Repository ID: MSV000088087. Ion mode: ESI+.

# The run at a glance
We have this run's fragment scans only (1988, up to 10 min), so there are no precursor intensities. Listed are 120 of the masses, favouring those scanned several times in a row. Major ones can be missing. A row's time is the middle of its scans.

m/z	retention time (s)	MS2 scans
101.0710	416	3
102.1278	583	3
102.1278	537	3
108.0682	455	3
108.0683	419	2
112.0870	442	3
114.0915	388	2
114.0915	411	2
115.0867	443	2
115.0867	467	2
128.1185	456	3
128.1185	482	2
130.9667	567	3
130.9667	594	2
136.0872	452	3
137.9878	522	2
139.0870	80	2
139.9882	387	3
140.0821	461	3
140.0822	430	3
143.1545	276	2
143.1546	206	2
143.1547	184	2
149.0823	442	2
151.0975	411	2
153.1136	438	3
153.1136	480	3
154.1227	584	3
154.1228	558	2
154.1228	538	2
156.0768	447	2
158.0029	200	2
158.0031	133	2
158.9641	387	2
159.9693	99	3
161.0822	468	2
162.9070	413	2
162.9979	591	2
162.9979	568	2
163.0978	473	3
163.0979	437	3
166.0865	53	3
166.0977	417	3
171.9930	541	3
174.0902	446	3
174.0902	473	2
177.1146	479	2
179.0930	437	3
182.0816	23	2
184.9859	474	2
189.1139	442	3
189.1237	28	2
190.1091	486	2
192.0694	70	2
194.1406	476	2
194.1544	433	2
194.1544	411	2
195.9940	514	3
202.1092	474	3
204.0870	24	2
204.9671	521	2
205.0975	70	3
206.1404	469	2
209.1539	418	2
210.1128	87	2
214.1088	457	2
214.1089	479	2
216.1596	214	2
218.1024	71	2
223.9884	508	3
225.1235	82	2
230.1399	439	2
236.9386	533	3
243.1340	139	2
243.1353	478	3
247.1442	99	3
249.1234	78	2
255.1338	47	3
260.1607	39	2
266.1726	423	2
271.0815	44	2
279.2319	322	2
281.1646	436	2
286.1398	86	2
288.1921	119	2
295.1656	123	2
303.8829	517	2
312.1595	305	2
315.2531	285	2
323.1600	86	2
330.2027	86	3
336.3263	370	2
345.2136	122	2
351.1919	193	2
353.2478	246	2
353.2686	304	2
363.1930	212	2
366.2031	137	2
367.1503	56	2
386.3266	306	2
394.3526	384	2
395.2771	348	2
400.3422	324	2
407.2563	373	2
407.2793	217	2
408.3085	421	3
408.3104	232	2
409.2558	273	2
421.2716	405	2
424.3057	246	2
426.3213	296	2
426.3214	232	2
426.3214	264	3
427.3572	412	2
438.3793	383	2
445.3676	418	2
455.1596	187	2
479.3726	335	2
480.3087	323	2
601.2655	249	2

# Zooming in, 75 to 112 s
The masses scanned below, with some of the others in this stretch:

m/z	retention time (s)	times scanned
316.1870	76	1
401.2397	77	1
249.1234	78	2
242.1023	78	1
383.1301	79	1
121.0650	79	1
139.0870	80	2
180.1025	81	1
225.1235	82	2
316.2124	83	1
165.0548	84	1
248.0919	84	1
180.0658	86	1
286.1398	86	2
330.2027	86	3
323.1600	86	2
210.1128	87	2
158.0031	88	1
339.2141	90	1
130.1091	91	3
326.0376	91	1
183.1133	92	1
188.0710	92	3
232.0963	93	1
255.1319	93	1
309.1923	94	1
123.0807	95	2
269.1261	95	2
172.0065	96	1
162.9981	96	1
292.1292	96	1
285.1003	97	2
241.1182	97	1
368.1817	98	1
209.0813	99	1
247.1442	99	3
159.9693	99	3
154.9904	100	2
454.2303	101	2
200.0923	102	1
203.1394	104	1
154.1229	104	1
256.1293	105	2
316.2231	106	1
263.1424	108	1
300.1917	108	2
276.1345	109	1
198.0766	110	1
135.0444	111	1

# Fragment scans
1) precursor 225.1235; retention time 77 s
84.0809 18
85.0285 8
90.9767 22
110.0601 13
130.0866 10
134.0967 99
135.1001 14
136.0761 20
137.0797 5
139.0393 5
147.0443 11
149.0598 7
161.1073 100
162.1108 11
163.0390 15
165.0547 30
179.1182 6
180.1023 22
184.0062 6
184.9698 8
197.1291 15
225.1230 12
Ion C11H17N2O3+, likely [M+H]+ of C11H16N2O3; structure open. Confidence 0.76. Likely class: Carboxylic acids and derivatives.
Assigned peaks:
  225.1230 C11H17N2O3+ precursor
  197.1291 C10H17N2O2+
  180.1023 C10H14NO2+
  179.1182 C10H15N2O+
  165.0547 C9H9O3+
  161.1073 C10H13N2+
  149.0598 C9H9O2+
  147.0443 C9H7O2+
  139.0393 C7H7O3+
  136.0761 C8H10NO+
  134.0967 C9H12N+
  130.0866 C6H12NO2+
  110.0601 C6H8NO+
  85.0285 C4H5O2+
  84.0809 C5H10N+

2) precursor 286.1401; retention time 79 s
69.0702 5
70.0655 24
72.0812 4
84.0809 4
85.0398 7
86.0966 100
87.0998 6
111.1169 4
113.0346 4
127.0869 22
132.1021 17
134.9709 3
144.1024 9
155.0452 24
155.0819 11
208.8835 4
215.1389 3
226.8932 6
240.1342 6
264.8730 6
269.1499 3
Ion C12H20N3O5+, likely [M+H]+ of C12H19N3O5; structure open. Confidence 0.89. Likely class: Carboxylic acids and derivatives.
Candidates for C12H19N3O5 [M+H]+, with the chance of each:
  CC(C)CC(NC(=O)CCC1NC(=O)NC1=O)C(=O)O, p=25%
  other, p=75%
Assigned peaks:
  240.1342 C11H18N3O3+
  155.0819 C7H11N2O2+
  155.0452 C6H7N2O3+
  144.1024 C7H14NO2+
  132.1021 C6H14NO2+
  127.0869 C6H11N2O+
  86.0966 C5H12N+
  85.0398 C3H5N2O+
  70.0655 C4H8N+
  69.0702 C5H9+

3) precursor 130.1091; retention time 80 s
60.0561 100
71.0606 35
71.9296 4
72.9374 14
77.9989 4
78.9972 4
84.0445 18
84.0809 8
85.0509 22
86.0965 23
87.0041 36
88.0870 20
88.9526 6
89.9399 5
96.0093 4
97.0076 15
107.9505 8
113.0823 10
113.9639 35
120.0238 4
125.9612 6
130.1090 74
Ion C4H12N5+, likely [M+H]+ of C4H11N5; structure open. Confidence 0.99. Likely class: Organonitrogen compounds.
Assigned peaks:
  130.1090 C4H12N5+ precursor
  113.0823 C4H9N4+
  88.0870 C3H10N3+
  71.0606 C3H7N2+

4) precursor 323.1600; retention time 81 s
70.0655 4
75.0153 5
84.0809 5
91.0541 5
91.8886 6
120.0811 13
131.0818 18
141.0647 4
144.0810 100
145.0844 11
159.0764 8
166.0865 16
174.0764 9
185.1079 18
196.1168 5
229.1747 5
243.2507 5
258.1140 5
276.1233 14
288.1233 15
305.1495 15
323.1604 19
Ion C16H23N2O5+, likely [M+H]+ of C16H22N2O5; structure open. Confidence 0.91.
Candidates for C16H22N2O5 [M+H]+, with the chance of each:
  OCC1OC(O)C(NCCc2c[nH]c3ccccc23)C(O)C1O (in silico), p=7%
  NCCc1cn(C2OC(CO)C(O)C(O)C2O)c2ccccc12, p=6%
  OCC1OC(NCCc2c[nH]c3ccccc23)C(O)C(O)C1O (in silico), p=3%
  other, p=84%
Assigned peaks:
  323.1604 C16H23N2O5+ precursor
  305.1495 C16H21N2O4+
  288.1233 C16H18NO4+
  276.1233 C15H18NO4+
  185.1079 C12H13N2+
  174.0764 C7H12NO4+
  166.0865 C9H12NO2+
  159.0764 C6H11N2O3+
  144.0810 C10H10N+
  131.0818 C5H11N2O2+
  120.0811 C8H10N+
  91.0541 C7H7+
  84.0809 C5H10N+
  70.0655 C4H8N+

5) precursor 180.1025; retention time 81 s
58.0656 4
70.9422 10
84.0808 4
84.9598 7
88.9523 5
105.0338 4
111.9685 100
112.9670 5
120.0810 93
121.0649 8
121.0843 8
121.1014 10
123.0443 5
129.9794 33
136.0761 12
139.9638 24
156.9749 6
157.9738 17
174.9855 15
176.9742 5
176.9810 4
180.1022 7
The ion is C10H14NO2+. Much of the strong signal is not assigned to this ion.

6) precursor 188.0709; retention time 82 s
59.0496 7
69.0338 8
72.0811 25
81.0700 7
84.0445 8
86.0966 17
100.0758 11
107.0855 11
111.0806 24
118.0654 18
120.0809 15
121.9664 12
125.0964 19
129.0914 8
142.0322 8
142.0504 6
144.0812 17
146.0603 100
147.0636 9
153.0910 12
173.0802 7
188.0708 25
The ion is C11H10NO2+. Confidence 0.98.
Assigned peaks:
  188.0708 C11H10NO2+ precursor
  146.0603 C9H8NO+
  144.0812 C10H10N+
  118.0654 C8H8N+
  84.0445 C4H6NO+
  69.0338 C4H5O+

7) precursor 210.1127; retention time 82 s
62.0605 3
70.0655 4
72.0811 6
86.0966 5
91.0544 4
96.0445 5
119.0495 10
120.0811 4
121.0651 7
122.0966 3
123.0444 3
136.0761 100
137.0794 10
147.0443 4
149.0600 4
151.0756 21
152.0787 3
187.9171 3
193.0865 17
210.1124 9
Formula C11H15NO3, ion [M+H]+. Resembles Tyrosine ethyl ester (CCOC(=O)C(N)Cc1ccc(O)cc1) but not peak for peak; possibly an isomer. (Organic acids and derivatives > Carboxylic acids and derivatives).
Assigned peaks:
  210.1124 C11H16NO3+ precursor
  193.0865 C11H13O3+
  151.0756 C9H11O2+
  147.0443 C9H7O2+
  136.0761 C8H10NO+
  123.0444 C7H7O2+
  121.0651 C8H9O+
  119.0495 C8H7O+
  91.0544 C7H7+

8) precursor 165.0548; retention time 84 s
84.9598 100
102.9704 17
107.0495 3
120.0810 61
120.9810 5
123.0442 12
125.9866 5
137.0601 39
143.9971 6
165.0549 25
Neutral losses: CO to 137.0601, C2H2O to 123.0442. Low-mass fragments fit 137.0601 C8H9O2+, 123.0442 C7H7O2+. No confident formula. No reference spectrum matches.

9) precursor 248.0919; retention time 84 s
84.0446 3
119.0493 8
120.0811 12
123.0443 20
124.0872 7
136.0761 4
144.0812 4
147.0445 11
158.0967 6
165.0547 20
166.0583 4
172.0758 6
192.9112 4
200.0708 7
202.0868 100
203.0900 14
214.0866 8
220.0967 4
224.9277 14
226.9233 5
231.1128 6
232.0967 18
Ion C13H14NO4+, likely [M+H]+ of C13H13NO4; structure open. Confidence 0.91.
Candidates for C13H13NO4 [M+H]+, with the chance of each:
  2-(but-2-ynoylamino)-3-(4-hydroxyphenyl)propanoic acid, CC#CC(=O)NC(Cc1ccc(O)cc1)C(=O)O, p=38%
  other, p=62%
Assigned peaks:
  202.0868 C12H12NO2+
  200.0708 C12H10NO2+
  172.0758 C11H10NO+
  165.0547 C9H9O3+
  158.0967 C11H12N+
  147.0445 C9H7O2+
  144.0812 C10H10N+
  123.0443 C7H7O2+
  120.0811 C8H10N+
  119.0493 C8H7O+

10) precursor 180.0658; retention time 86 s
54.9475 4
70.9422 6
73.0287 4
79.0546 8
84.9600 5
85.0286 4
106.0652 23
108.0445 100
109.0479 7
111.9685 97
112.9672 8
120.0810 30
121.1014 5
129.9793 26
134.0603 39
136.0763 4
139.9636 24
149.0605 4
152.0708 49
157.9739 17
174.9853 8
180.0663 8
The ion is C9H10NO3+. Confidence 0.98.
Candidates, with the chance of each:
  2-[2-formyl-5-(hydroxymethyl)pyrrol-1-yl]propanoic acid, CC(C(=O)O)n1c(C=O)ccc1CO as [M+H-H2O]+ (in silico), p=9%
  CC1C(=O)OCc2ccc(C=O)n21 as [M+H]+, p=8%
  other, p=83%
Assigned peaks:
  180.0663 C9H10NO3+ precursor
  152.0708 C8H10NO2+
  136.0763 C8H10NO+
  134.0603 C8H8NO+
  108.0445 C6H6NO+
  106.0652 C7H8N+
  85.0286 C4H5O2+
  79.0546 C6H7+
  73.0287 C3H5O2+

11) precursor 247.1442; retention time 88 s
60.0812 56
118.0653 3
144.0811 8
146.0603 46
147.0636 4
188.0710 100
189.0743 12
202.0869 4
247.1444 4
Hypaphorine, C14H18N2O2, [M+H]+, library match (level 2). SMILES C[N+](C)(C)C(Cc1c[nH]c2ccccc12)C(=O)[O-]. Belongs to Organic acids and derivatives / Carboxylic acids and derivatives.
Assigned peaks:
  247.1444 C14H19N2O2+ precursor
  188.0710 C11H10NO2+
  146.0603 C9H8NO+
  144.0811 C10H10N+
  118.0653 C8H8N+ (piece *c1c[nH]c2ccccc12)
  60.0812 C3H10N+ protonated trimethylamine

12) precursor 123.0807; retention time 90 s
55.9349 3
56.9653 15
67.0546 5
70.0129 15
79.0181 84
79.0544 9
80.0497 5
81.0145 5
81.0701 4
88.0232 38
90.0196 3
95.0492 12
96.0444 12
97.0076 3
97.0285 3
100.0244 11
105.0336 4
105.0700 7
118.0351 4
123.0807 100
Ion C8H11O+, likely [M+H]+ of C8H10O; structure open. Confidence 0.96.
Assigned peaks:
  123.0807 C8H11O+ precursor
  105.0700 C8H9+
  95.0492 C6H7O+
  81.0701 C6H9+
  79.0544 C6H7+
  79.0181 C5H3O+
  67.0546 C5H7+

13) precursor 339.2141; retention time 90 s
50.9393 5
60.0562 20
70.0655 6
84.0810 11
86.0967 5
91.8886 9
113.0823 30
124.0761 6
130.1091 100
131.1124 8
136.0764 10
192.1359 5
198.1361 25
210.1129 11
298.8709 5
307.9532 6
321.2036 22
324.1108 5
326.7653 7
Neutral losses: H2O to 321.2036. Tentative formulas, best first: C15H27N6O3+, score 0.84. The first would be C15H26N6O3 as [M+H]+. Assuming C15H27N6O3+: fragments: 321.2036 C15H25N6O2+, 210.1129 C11H16NO3+, 198.1361 C8H16N5O+, 136.0764 C8H10NO+, 124.0761 C7H10NO+, 113.0823 C4H9N4+, 86.0967 C5H12N+, 84.0810 C5H10N+, 70.0655 C4H8N+. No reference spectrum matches.

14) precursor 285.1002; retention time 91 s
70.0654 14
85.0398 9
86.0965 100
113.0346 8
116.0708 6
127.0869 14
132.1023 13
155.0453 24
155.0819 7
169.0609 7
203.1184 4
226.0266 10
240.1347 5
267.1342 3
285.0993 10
Comes out with scan 11, and the two masses fit one molecule, C14H18N2O2, as [M+H]+ there and [M+K]+ here. So this ion is probably C14H18KN2O2+.
Assigned peaks:
  285.0993 C14H18KN2O2+ precursor
  226.0266 C11H9KNO2+
  203.1184 C12H15N2O+
  155.0819 C7H11N2O2+
  132.1023 C6H14NO2+
  127.0869 C6H11N2O+
  116.0708 C5H10NO2+
  113.0346 C4H5N2O2+
  86.0965 C5H12N+
  85.0398 C3H5N2O+
  70.0654 C4H8N+

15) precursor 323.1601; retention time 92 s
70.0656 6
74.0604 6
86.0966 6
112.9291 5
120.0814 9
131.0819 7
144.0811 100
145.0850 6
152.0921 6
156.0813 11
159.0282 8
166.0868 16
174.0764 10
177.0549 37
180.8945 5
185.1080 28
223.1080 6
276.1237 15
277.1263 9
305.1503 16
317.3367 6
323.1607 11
Ion C16H23N2O5+, likely [M+H]+ of C16H22N2O5; structure open. Confidence 0.95.
Assigned peaks:
  323.1607 C16H23N2O5+ precursor
  305.1503 C16H21N2O4+
  276.1237 C15H18NO4+
  223.1080 C11H15N2O3+
  185.1080 C12H13N2+
  177.0549 C10H9O3+
  174.0764 C7H12NO4+
  166.0868 C9H12NO2+
  159.0282 C6H7O5+
  156.0813 C11H10N+
  152.0921 C5H14NO4+
  144.0811 C10H10N+
  131.0819 C5H11N2O2+
  120.0814 C8H10N+
  86.0966 C5H12N+
  74.0604 C3H8NO+
  70.0656 C4H8N+

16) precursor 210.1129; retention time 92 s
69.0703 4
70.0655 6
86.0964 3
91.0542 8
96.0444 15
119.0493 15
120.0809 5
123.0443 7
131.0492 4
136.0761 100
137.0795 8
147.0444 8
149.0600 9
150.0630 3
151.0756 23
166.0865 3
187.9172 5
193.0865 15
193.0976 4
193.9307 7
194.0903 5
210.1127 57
[M+H]+ of C11H15NO3. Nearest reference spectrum Tyrosine ethyl ester, CCOC(=O)C(N)Cc1ccc(O)cc1; the fit is partial, so an isomer is as likely. Belongs to Organic acids and derivatives > Carboxylic acids and derivatives.
Assigned peaks:
  210.1127 C11H16NO3+ precursor
  193.0865 C11H13O3+
  151.0756 C9H11O2+
  147.0444 C9H7O2+
  136.0761 C8H10NO+
  123.0443 C7H7O2+
  119.0493 C8H7O+
  91.0542 C7H7+

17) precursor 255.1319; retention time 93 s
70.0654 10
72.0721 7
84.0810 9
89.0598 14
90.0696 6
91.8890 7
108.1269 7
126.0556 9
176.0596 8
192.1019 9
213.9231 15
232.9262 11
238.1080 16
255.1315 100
The ion is C10H20N2NaO4+. This ion alone may not settle the call.

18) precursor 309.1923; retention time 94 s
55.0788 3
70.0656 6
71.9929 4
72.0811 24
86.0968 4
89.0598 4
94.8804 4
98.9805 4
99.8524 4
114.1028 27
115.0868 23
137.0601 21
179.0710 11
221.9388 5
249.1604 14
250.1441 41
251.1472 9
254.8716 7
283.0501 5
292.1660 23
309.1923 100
Ion C15H25N4O3+, likely [M+H]+ of C15H24N4O3; structure open. Confidence 0.96.
Candidates for C15H24N4O3 [M+H]+, with the chance of each:
  COc1cc(CCC(=O)NCCCCNC(=N)N)ccc1O (in silico), p=13%
  COc1ccc(CCC(=O)NCCCCNC(=N)N)cc1O (in silico), p=7%
  other, p=80%
Assigned peaks:
  309.1923 C15H25N4O3+ precursor
  292.1660 C15H22N3O3+
  250.1441 C14H20NO3+
  249.1604 C14H21N2O2+
  179.0710 C10H11O3+
  137.0601 C8H9O2+
  115.0868 C5H11N2O+
  114.1028 C5H12N3+
  86.0968 C5H12N+
  72.0811 C4H10N+
  70.0656 C4H8N+

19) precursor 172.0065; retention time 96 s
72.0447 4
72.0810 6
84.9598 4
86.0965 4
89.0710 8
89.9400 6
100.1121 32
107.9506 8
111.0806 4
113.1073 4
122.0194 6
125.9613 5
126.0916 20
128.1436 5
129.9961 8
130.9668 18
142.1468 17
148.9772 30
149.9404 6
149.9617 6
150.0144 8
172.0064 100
Neutral losses: C2H2O to 129.9961. No confident formula. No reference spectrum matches.

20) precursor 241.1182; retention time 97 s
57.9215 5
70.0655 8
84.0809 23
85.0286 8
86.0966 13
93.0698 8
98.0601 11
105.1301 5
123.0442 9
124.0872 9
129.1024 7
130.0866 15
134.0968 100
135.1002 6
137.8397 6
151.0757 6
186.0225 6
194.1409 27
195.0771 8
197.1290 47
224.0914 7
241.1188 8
Ion C11H17N2O4+, likely [M+H]+ of C11H16N2O4; structure open. Confidence 0.86. Likely class: Carboxylic acids and derivatives.
Candidates for C11H16N2O4 [M+H]+, with the chance of each:
  NC(CCCCn1cccc1C(=O)O)C(=O)O (in silico), p=12%
  other, p=88%
Assigned peaks:
  241.1188 C11H17N2O4+ precursor
  224.0914 C11H14NO4+
  197.1290 C10H17N2O2+
  195.0771 C9H11N2O3+
  151.0757 C9H11O2+
  134.0968 C9H12N+
  130.0866 C6H12NO2+
  129.1024 C6H13N2O+
  123.0442 C7H7O2+
  98.0601 C5H8NO+
  93.0698 C7H9+
  86.0966 C5H12N+
  85.0286 C4H5O2+
  84.0809 C5H10N+
  70.0655 C4H8N+

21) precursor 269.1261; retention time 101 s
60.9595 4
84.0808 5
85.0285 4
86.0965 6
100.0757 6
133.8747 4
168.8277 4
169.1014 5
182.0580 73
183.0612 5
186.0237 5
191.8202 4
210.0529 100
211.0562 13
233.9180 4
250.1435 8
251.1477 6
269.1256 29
This mass peaks at the same time as that of scan 11, and the two masses fit one molecule, C14H18N2O2, as [M+H]+ there and [M+Na]+ here. Likely Hypaphorine, C[N+](C)(C)C(Cc1c[nH]c2ccccc12)C(=O)O (C14H18N2O2, [M+Na]+). Confidence 0.79.
Candidates, with the chance of each:
  Hypaphorine, C[N+](C)(C)C(Cc1c[nH]c2ccccc12)C(=O)O as [M+Na]+, p=79%
  3-(1H-indol-3-yl)-2-(propylamino)propanoic acid, CCCNC(Cc1c[nH]c2ccccc12)C(=O)O as [M+Na]+, p=7%
  other, p=14%
Assigned peaks:
  269.1256 C14H18N2NaO2+ precursor
  210.0529 C11H9NNaO2+
  182.0580 C10H9NNaO+
  169.1014 C13H13+
  100.0757 C5H10NO+
  86.0965 C5H12N+
  85.0285 C4H5O2+
  84.0808 C5H10N+

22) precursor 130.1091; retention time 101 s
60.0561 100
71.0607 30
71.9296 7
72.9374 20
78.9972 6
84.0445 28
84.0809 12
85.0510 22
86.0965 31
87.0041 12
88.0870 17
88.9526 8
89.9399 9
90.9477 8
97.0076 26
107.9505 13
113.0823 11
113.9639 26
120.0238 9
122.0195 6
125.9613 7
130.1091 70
Ion C4H12N5+, likely [M+H]+ of C4H11N5; structure open. Confidence 0.95. Likely class: Organonitrogen compounds.
Assigned peaks:
  130.1091 C4H12N5+ precursor
  113.0823 C4H9N4+
  88.0870 C3H10N3+
  71.0607 C3H7N2+

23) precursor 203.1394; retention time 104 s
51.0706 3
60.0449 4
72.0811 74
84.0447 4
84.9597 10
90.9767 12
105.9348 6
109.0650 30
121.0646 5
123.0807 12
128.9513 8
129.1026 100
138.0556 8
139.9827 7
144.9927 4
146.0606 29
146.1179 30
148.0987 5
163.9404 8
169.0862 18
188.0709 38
Tentative composition C9H19N2O3+. Confidence 0.71.
Assigned peaks:
  146.1179 C7H16NO2+
  129.1026 C6H13N2O+
  123.0807 C8H11O+
  121.0646 C8H9O+
  109.0650 C7H9O+
  84.0447 C4H6NO+
  72.0811 C4H10N+

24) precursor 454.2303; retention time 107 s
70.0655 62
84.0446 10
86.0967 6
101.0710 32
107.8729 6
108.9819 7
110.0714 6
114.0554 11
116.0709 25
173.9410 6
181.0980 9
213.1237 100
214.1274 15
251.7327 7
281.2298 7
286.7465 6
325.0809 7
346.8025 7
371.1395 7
Ion C20H32N5O7+, likely [M+H]+ of C20H31N5O7; structure open. Confidence 0.95. Likely class: Polypeptides.
Candidates for C20H31N5O7 [M+H]+, with the chance of each:
  CC(=O)NC(C)C(=O)NC(CCC(N)=O)C(=O)N1CCCC1C(=O)N1CCCC1C(=O)O (in silico), p=22%
  other, p=78%
Assigned peaks:
  213.1237 C10H17N2O3+
  181.0980 C9H13N2O2+
  116.0709 C5H10NO2+
  114.0554 C5H8NO2+
  110.0714 C5H8N3+
  101.0710 C4H9N2O+
  86.0967 C5H12N+
  84.0446 C4H6NO+
  70.0655 C4H8N+

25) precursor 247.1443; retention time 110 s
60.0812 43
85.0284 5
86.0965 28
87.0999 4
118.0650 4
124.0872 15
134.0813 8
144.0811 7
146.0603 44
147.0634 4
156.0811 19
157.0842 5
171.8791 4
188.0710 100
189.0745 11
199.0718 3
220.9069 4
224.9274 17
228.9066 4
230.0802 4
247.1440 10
Formula C14H18N2O2, ion [M+H]+. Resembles Hypaphorine (c1(CC(C(=O)[O-])[N+](C)(C)C)c[nH]c2ccccc12) but not peak for peak; possibly an isomer. Compound class: Carboxylic acids and derivatives.
Assigned peaks:
  247.1440 C14H19N2O2+ precursor
  188.0710 C11H10NO2+
  156.0811 C11H10N+
  146.0603 C9H8NO+
  144.0811 C10H10N+
  118.0650 C8H8N+
  60.0812 C3H10N+

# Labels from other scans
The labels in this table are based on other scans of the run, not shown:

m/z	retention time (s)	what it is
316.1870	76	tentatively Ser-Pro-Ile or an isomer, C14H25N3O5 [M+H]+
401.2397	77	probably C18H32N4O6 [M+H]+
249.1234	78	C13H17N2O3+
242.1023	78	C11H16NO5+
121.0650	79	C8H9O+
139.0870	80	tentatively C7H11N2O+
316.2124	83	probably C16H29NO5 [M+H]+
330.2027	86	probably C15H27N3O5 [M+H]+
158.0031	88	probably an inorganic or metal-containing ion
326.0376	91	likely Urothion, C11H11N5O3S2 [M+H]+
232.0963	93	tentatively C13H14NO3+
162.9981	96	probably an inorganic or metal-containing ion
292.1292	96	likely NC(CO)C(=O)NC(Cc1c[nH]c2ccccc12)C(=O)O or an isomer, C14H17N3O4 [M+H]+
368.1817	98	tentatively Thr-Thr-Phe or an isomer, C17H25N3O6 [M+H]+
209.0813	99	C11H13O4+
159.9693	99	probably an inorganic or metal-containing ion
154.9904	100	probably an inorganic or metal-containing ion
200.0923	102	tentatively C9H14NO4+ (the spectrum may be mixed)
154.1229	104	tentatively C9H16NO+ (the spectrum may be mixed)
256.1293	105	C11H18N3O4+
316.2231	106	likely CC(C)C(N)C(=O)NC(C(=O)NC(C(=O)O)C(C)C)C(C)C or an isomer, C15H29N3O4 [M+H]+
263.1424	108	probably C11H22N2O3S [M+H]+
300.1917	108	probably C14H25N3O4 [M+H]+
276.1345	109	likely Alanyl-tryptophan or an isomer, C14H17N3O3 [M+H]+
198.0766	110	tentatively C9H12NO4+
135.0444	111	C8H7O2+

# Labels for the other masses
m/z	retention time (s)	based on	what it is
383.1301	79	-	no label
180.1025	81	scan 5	probably C10H14NO2+ (the spectrum may be mixed)
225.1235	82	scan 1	probably C11H16N2O3 [M+H]+
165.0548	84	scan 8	no label
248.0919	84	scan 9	probably C13H13NO4 [M+H]+
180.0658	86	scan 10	C9H10NO3+
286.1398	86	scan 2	probably C12H19N3O5 [M+H]+
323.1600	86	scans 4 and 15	probably C16H22N2O5 [M+H]+
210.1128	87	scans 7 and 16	tentatively Tyrosine ethyl ester or an isomer, C11H15NO3 [M+H]+
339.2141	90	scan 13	no label
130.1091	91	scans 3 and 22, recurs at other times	probably C4H11N5 [M+H]+ (perhaps background, or a peak's tail)
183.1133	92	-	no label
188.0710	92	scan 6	C11H10NO2+
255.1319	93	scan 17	probably C10H20N2NaO4+
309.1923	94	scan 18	probably C15H24N4O3 [M+H]+
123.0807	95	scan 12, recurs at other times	probably C8H10O [M+H]+ (perhaps background, or a peak's tail)
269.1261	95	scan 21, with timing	probably [M+Na]+ of the molecule that gives 247.1442 (putatively Hypaphorine)
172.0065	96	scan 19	no label
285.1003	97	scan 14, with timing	probably [M+K]+ of the molecule that gives 247.1442 (putatively Hypaphorine)
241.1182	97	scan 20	probably C11H16N2O4 [M+H]+
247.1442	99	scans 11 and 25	putatively Hypaphorine, C14H18N2O2 [M+H]+
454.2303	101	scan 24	probably C20H31N5O7 [M+H]+
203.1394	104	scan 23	tentatively C9H19N2O3+

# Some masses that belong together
- At 99 s, 3 masses probably come from one molecule, putatively Hypaphorine (C14H18N2O2): 247.1442 [M+H]+, 269.1261 [M+Na]+ and 285.1003 [M+K]+.